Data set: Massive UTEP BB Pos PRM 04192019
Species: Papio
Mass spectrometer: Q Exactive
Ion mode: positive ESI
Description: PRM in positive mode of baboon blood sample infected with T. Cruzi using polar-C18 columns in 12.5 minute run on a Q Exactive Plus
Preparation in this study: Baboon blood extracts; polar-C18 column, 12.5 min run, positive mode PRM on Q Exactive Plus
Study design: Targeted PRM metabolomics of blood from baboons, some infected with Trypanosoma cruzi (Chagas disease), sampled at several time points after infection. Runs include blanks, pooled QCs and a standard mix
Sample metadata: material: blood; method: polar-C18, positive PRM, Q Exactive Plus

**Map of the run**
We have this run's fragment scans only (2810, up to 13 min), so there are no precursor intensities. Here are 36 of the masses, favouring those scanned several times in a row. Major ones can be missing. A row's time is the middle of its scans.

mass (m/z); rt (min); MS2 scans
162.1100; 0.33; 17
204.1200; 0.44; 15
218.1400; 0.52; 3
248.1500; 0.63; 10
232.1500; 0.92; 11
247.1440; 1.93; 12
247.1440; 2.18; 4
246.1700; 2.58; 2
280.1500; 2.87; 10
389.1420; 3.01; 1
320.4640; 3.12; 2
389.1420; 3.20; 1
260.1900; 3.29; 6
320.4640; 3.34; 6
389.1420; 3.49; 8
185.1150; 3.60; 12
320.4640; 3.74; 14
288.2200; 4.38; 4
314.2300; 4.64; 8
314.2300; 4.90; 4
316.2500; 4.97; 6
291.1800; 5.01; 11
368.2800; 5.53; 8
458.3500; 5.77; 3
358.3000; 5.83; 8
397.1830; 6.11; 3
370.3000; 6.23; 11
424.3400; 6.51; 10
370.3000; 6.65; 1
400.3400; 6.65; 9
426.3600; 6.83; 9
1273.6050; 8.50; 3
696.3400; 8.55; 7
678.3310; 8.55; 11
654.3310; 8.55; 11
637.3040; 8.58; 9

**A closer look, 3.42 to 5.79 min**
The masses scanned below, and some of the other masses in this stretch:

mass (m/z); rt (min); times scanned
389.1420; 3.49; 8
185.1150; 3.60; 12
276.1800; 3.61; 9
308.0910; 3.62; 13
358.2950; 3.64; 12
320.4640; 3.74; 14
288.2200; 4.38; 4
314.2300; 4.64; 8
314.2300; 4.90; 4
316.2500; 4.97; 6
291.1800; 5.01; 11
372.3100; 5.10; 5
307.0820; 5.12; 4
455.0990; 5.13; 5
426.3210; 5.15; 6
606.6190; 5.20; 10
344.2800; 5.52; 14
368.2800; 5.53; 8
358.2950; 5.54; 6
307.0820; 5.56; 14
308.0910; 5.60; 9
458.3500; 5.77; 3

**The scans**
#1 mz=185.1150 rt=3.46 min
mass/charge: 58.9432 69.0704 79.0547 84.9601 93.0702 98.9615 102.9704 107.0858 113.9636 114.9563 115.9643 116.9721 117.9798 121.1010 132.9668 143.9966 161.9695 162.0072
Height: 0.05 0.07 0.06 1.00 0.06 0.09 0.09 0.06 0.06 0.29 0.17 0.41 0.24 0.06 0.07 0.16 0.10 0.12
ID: Likely inorganic or metal-containing ion. A better scan would help confirm this. Estimated probability 0.78.

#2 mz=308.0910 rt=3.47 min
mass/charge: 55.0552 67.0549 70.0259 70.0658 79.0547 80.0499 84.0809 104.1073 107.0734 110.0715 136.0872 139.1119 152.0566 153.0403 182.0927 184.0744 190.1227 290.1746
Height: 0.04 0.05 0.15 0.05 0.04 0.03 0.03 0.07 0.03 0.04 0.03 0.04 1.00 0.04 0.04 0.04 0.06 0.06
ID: Best ion formula, uncertain: C17H11N5Na+. A better scan would help confirm this. Some main peaks are unassigned, so the spectrum may be mixed.

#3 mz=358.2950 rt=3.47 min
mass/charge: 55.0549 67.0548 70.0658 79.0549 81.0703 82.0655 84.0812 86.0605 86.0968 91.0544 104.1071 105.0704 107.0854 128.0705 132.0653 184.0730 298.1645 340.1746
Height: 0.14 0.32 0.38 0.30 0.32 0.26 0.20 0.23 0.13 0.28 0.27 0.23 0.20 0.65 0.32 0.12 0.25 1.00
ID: Best ion formula, uncertain: C20H40NO4+. A better scan would help confirm this. Estimated probability 0.78.
Peak formulas, by exact mass:
  132.0653 = C5H10NO3+
  128.0705 = C6H10NO2+
  107.0854 = C8H11+
  105.0704 = C8H9+
  104.1071 = C5H14NO+
  91.0544 = C7H7+
  86.0968 = C5H12N+
  86.0605 = C4H8NO+
  84.0812 = C5H10N+
  82.0655 = C5H8N+
  81.0703 = C6H9+
  79.0549 = C6H7+
  70.0658 = C4H8N+
  67.0548 = C5H7+
  55.0549 = C4H7+

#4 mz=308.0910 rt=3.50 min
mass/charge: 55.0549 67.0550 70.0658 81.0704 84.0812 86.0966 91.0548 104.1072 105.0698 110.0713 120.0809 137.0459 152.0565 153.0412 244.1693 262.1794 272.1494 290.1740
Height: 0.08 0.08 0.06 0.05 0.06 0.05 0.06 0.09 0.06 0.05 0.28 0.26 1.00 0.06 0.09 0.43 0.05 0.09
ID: Best ion formula, uncertain: C17H11N5Na+. A better scan would help confirm this. Some main peaks are unassigned, so the spectrum may be mixed.

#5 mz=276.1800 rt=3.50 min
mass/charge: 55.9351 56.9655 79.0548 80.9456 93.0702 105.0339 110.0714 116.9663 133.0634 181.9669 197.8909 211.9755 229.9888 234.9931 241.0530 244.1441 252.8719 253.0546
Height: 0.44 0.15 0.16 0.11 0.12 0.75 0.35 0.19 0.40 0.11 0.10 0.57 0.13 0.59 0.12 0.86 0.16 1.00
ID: By mass alone: 93.0702 C7H9+, 79.0548 C6H7+.

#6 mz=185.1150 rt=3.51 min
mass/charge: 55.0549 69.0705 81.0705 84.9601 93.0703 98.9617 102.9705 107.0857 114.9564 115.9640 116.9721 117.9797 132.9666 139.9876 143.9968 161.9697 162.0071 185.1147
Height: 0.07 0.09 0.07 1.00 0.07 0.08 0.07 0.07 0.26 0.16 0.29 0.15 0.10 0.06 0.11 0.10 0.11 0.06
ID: Likely inorganic or metal-containing ion. A better scan would help confirm this. Estimated probability 0.78.

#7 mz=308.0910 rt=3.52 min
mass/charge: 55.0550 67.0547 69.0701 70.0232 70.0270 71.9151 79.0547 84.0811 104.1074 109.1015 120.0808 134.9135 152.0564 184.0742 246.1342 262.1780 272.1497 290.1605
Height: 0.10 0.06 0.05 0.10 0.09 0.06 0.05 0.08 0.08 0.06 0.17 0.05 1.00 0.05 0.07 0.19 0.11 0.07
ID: Best ion formula, uncertain: C17H11N5Na+. A better scan would help confirm this. Some main peaks are unassigned, so the spectrum may be mixed.

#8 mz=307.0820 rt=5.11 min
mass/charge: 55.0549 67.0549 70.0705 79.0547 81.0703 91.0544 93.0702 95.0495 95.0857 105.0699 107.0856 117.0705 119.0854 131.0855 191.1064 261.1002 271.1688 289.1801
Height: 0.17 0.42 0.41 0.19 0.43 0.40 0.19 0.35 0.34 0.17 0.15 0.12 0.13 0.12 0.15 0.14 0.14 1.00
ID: By mass alone: 117.0705 C9H9+, 107.0856 C8H11+, 95.0857 C7H11+, 93.0702 C7H9+, 91.0544 C7H7+, 81.0703 C6H9+, 79.0547 C6H7+, 67.0549 C5H7+, 55.0549 C4H7+. Commonly read as 91.0544 (benzyl or tropylium), though other structures fit.

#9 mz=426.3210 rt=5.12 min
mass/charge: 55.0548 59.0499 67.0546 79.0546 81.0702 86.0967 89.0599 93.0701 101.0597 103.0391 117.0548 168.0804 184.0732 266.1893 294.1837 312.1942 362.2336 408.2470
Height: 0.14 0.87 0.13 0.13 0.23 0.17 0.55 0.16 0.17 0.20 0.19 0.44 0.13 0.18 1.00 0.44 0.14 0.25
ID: Ion formula C24H44NO5+; adduct and structure open. A better scan would help confirm this. Estimated probability 0.98.
Peak formulas, by exact mass:
  168.0804 = C12H10N+
  117.0548 = C5H9O3+
  103.0391 = C4H7O3+
  101.0597 = C5H9O2+
  93.0701 = C7H9+
  81.0702 = C6H9+
  79.0546 = C6H7+
  67.0546 = C5H7+
  59.0499 = C3H7O+
  55.0548 = C4H7+

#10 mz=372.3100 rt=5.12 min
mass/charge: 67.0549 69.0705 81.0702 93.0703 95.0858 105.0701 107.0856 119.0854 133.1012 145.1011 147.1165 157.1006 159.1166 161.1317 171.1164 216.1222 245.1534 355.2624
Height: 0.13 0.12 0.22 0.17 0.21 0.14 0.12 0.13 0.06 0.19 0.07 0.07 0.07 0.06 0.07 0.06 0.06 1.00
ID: Ion formula C21H42NO4+; adduct and structure open. A better scan would help confirm this. Estimated probability 0.98.
Chance of each structure for C21H38O4 [M+NH4]+:
  Rioprostil, CCCCC(C)(O)CC=CC1C(O)CC(=O)C1CCCCCCCO (11%)
  none of these (89%)
Peak formulas, by exact mass:
  216.1222 = C10H18NO4+
  171.1164 = C13H15+
  161.1317 = C12H17+
  159.1166 = C12H15+
  157.1006 = C12H13+
  147.1165 = C11H15+
  145.1011 = C11H13+
  133.1012 = C10H13+
  119.0854 = C9H11+
  107.0856 = C8H11+
  105.0701 = C8H9+
  95.0858 = C7H11+
  93.0703 = C7H9+
  81.0702 = C6H9+
  69.0705 = C5H9+
  67.0549 = C5H7+

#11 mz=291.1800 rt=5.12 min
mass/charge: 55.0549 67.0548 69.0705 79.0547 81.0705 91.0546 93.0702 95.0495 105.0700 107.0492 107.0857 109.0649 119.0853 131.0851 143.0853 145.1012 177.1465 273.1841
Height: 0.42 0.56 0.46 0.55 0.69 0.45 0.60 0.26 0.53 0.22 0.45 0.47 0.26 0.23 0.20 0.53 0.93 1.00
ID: C14H27O6+; most likely C14H26O6 as [M+H]+. No structure assigned. A better scan would help confirm this. Estimated probability 0.93.
Chance of each structure for C14H26O6 [M+H]+:
  6-[2-(2-butoxyethoxy)ethoxy]-6-oxohexanoic acid, CCCCOCCOCCOC(=O)CCCCC(=O)O (42%)
  none of these (58%)
Peak formulas, by exact mass:
  145.1012 = C11H13+
  143.0853 = C11H11+
  131.0851 = C10H11+
  119.0853 = C9H11+
  109.0649 = C7H9O+
  107.0857 = C8H11+
  107.0492 = C7H7O+
  105.0700 = C8H9+
  95.0495 = C6H7O+
  93.0702 = C7H9+
  91.0546 = C7H7+
  81.0705 = C6H9+
  79.0547 = C6H7+
  69.0705 = C5H9+
  67.0548 = C5H7+
  55.0549 = C4H7+

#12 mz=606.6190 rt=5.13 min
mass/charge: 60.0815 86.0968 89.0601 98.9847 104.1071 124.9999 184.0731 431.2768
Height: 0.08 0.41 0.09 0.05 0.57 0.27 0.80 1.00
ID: By mass alone: 104.1071 C5H14NO+, 89.0601 C4H9O2+, 86.0968 C5H12N+, 60.0815 C3H10N+. Commonly read as 104.1071 (choline), though other structures fit.

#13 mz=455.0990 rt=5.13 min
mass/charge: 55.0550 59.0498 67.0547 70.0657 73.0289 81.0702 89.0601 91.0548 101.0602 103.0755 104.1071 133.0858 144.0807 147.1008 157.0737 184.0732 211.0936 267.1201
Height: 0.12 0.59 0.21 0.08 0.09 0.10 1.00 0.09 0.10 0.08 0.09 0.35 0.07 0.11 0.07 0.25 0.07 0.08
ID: By mass alone: 104.1071 C5H14NO+, 91.0548 C7H7+, 89.0601 C4H9O2+, 81.0702 C6H9+, 73.0289 C3H5O2+, 70.0657 C4H8N+, 67.0547 C5H7+, 59.0498 C3H7O+, 55.0550 C4H7+. Commonly read as 89.0601 (polyethylene glycol unit), though other structures fit.

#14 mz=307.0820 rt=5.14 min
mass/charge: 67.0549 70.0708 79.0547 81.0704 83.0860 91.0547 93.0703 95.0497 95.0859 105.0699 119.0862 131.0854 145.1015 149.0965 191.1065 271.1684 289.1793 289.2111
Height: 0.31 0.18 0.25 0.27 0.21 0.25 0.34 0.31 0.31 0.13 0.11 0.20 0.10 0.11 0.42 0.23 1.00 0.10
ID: By mass alone: 145.1015 C11H13+, 119.0862 C9H11+, 95.0859 C7H11+, 93.0703 C7H9+, 91.0547 C7H7+, 83.0860 C6H11+, 81.0704 C6H9+, 79.0547 C6H7+, 67.0549 C5H7+. Commonly read as 91.0547 (benzyl or tropylium), though other structures fit.

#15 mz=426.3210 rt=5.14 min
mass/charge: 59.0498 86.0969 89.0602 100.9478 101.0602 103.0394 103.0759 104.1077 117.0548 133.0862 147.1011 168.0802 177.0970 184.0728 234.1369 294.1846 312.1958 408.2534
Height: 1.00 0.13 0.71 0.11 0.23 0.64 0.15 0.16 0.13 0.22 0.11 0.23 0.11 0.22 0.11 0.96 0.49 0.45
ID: Best ion formula, uncertain: C24H44NO5+. Estimated probability 0.69.
Peak formulas, by exact mass:
  168.0802 = C12H10N+
  147.1011 = C7H15O3+
  117.0548 = C5H9O3+
  104.1077 = C5H14NO+
  103.0759 = C5H11O2+
  103.0394 = C4H7O3+
  101.0602 = C5H9O2+
  86.0969 = C5H12N+
  59.0498 = C3H7O+

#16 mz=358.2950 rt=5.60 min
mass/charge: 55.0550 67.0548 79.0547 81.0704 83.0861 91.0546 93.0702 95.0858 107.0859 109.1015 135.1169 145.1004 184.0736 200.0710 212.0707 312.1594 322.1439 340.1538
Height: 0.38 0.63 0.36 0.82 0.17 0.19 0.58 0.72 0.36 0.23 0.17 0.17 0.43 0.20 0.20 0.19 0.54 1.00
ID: By mass alone: 109.1015 C8H13+, 107.0859 C8H11+, 95.0858 C7H11+, 93.0702 C7H9+, 91.0546 C7H7+, 83.0861 C6H11+, 81.0704 C6H9+, 79.0547 C6H7+, 67.0548 C5H7+, 55.0550 C4H7+. Commonly read as 91.0546 (benzyl or tropylium), though other structures fit.

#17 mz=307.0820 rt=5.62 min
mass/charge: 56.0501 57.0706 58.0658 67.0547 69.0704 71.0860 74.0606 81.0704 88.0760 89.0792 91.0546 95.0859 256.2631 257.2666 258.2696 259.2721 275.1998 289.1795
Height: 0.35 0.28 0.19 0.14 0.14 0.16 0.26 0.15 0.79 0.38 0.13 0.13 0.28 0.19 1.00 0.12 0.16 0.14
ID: Best ion formula, uncertain: C16H11N4O3+. This spectrum alone may not be enough to confirm it.

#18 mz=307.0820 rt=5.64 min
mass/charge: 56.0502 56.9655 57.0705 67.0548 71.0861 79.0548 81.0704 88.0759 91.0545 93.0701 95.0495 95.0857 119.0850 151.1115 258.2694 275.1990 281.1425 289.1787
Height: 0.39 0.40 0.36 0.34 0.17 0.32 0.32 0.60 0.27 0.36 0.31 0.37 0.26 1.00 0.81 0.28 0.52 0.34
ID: Best ion formula, uncertain: C15H15O7+. This spectrum alone may not be enough to confirm it.

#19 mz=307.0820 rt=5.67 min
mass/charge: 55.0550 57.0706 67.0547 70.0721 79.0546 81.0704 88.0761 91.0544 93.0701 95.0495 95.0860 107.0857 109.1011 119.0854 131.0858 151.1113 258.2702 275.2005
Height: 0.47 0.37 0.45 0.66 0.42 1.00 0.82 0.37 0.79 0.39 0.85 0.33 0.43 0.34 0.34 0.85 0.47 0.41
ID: Best ion formula, uncertain: C15H15O7+. This spectrum alone may not be enough to confirm it. Estimated probability 0.63.
Peak formulas, by exact mass:
  131.0858 = C10H11+
  119.0854 = C9H11+
  107.0857 = C8H11+
  95.0860 = C7H11+
  95.0495 = C6H7O+
  93.0701 = C7H9+
  91.0544 = C7H7+
  81.0704 = C6H9+
  79.0546 = C6H7+
  67.0547 = C5H7+
  57.0706 = C4H9+
  55.0550 = C4H7+

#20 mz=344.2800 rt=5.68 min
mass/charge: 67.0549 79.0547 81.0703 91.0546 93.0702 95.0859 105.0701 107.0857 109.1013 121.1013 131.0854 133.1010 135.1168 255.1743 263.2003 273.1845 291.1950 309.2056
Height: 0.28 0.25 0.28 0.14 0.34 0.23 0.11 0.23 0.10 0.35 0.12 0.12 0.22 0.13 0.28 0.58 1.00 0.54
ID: Ion formula C19H38NO4+; adduct and structure open. A better scan would help confirm this. Estimated probability 0.95.
Peak formulas, by exact mass:
  263.2003 = C17H27O2+
  135.1168 = C10H15+
  133.1010 = C10H13+
  131.0854 = C10H11+
  121.1013 = C9H13+
  109.1013 = C8H13+
  107.0857 = C8H11+
  105.0701 = C8H9+
  95.0859 = C7H11+
  93.0702 = C7H9+
  91.0546 = C7H7+
  81.0703 = C6H9+
  79.0547 = C6H7+
  67.0549 = C5H7+

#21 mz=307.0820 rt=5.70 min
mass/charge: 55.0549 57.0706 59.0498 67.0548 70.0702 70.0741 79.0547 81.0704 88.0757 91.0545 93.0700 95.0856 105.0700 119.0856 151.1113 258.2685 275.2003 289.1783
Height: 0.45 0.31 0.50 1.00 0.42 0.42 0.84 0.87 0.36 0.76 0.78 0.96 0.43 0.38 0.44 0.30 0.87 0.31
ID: Best ion formula, uncertain: C15H15O7+. This spectrum alone may not be enough to confirm it. Estimated probability 0.73.
Peak formulas, by exact mass:
  119.0856 = C9H11+
  105.0700 = C8H9+
  95.0856 = C7H11+
  93.0700 = C7H9+
  91.0545 = C7H7+
  81.0704 = C6H9+
  79.0547 = C6H7+
  67.0548 = C5H7+
  59.0498 = C3H7O+
  57.0706 = C4H9+
  55.0549 = C4H7+

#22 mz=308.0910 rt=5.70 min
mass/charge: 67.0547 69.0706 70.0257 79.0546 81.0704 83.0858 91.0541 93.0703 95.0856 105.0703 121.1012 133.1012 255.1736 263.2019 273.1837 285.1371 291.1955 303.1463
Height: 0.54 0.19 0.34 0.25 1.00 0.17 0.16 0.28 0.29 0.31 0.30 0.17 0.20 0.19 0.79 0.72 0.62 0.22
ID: By mass alone: 105.0703 C8H9+, 95.0856 C7H11+, 93.0703 C7H9+, 83.0858 C6H11+, 81.0704 C6H9+, 79.0546 C6H7+, 69.0706 C5H9+, 67.0547 C5H7+.

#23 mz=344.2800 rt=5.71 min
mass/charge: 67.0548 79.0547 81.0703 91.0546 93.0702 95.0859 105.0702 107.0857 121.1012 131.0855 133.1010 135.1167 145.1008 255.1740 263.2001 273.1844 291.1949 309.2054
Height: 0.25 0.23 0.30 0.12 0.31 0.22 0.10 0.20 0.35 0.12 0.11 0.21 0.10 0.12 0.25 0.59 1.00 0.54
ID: Ion formula C19H38NO4+; adduct and structure open. A better scan would help confirm this. Estimated probability 0.92.
Peak formulas, by exact mass:
  263.2001 = C17H27O2+
  145.1008 = C11H13+
  135.1167 = C10H15+
  133.1010 = C10H13+
  131.0855 = C10H11+
  121.1012 = C9H13+
  107.0857 = C8H11+
  105.0702 = C8H9+
  95.0859 = C7H11+
  93.0702 = C7H9+
  91.0546 = C7H7+
  81.0703 = C6H9+
  79.0547 = C6H7+
  67.0548 = C5H7+

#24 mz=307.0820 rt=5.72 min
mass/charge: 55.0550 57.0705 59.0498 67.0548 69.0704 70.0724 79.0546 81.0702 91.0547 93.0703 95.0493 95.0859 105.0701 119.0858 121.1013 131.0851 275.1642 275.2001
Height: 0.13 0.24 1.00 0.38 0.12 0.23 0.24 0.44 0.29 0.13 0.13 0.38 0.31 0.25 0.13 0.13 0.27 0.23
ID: Tentative formulas, best first: C15H15O7+ 0.42. By mass alone: 121.1013 C9H13+, 119.0858 C9H11+, 105.0701 C8H9+, 95.0859 C7H11+, 93.0703 C7H9+, 91.0547 C7H7+, 81.0702 C6H9+, 79.0546 C6H7+, 69.0704 C5H9+, 67.0548 C5H7+, 59.0498 C3H7O+, 57.0705 C4H9+, 55.0550 C4H7+. Commonly read as 91.0547 (benzyl or tropylium), though other structures fit.

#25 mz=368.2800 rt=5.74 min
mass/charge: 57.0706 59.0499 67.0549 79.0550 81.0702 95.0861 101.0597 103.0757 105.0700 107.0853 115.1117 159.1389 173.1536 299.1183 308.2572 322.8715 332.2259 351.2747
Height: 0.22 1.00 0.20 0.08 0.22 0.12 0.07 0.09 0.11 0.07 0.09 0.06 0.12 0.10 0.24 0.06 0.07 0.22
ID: Best ion formula, uncertain: C21H38NO4+. Estimated probability 0.87.
Peak formulas, by exact mass:
  308.2572 = C19H34NO2+ (C2H4O2 lost)
  173.1536 = C10H21O2+
  159.1389 = C9H19O2+
  115.1117 = C7H15O+
  107.0853 = C8H11+
  105.0700 = C8H9+
  103.0757 = C5H11O2+
  101.0597 = C5H9O2+
  95.0861 = C7H11+
  81.0702 = C6H9+
  79.0550 = C6H7+
  67.0549 = C5H7+
  59.0499 = C3H7O+
  57.0706 = C4H9+

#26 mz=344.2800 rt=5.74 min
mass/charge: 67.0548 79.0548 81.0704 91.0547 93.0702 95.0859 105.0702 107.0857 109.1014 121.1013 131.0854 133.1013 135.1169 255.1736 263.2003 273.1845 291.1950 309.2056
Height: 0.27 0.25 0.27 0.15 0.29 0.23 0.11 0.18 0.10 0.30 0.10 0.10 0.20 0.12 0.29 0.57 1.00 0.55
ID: Best ion formula, uncertain: C19H38NO4+. A better scan would help confirm this. Estimated probability 0.89.
Peak formulas, by exact mass:
  263.2003 = C17H27O2+
  135.1169 = C10H15+
  133.1013 = C10H13+
  131.0854 = C10H11+
  121.1013 = C9H13+
  109.1014 = C8H13+
  107.0857 = C8H11+
  105.0702 = C8H9+
  95.0859 = C7H11+
  93.0702 = C7H9+
  91.0547 = C7H7+
  81.0704 = C6H9+
  79.0548 = C6H7+
  67.0548 = C5H7+

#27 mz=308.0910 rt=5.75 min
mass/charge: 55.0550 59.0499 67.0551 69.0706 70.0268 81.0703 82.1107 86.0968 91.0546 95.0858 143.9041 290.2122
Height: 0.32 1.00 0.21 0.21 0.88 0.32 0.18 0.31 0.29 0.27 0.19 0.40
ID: By mass alone: 95.0858 C7H11+, 91.0546 C7H7+, 86.0968 C5H12N+, 81.0703 C6H9+, 69.0706 C5H9+, 67.0551 C5H7+, 59.0499 C3H7O+, 55.0550 C4H7+. Commonly read as 91.0546 (benzyl or tropylium), 86.0968 (leucine or isoleucine immonium), though other structures fit.

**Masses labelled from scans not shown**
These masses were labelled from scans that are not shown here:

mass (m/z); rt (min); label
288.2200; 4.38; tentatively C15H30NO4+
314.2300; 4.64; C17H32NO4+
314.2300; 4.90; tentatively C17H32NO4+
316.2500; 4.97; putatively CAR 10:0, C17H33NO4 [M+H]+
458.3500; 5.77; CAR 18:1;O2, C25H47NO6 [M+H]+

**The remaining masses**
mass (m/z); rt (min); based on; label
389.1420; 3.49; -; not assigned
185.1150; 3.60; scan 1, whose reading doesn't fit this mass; not assigned
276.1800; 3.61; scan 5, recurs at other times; not assigned (perhaps background, or a peak's tail)
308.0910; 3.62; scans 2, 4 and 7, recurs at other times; tentatively C17H11N5Na+ (the spectrum may be mixed) (perhaps background, or a peak's tail)
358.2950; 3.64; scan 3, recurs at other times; tentatively C20H40NO4+ (perhaps background, or a peak's tail)
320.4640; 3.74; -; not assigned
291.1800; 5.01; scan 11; probably C14H26O6 [M+H]+
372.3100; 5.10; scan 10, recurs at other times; probably C21H42NO4+ (perhaps background, or a peak's tail)
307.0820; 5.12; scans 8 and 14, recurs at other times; not assigned (perhaps background, or a peak's tail)
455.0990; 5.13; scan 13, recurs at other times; not assigned (perhaps background, or a peak's tail)
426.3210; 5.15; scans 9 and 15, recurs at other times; probably C24H44NO5+ (perhaps background, or a peak's tail)
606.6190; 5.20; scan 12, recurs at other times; not assigned (perhaps background, or a peak's tail)
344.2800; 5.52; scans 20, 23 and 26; probably C19H38NO4+
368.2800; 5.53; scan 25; tentatively C21H38NO4+
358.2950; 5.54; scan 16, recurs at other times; not assigned (perhaps background, or a peak's tail)
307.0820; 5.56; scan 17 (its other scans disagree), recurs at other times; tentatively C16H11N4O3+ (perhaps background, or a peak's tail)
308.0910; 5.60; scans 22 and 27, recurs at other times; not assigned (perhaps background, or a peak's tail)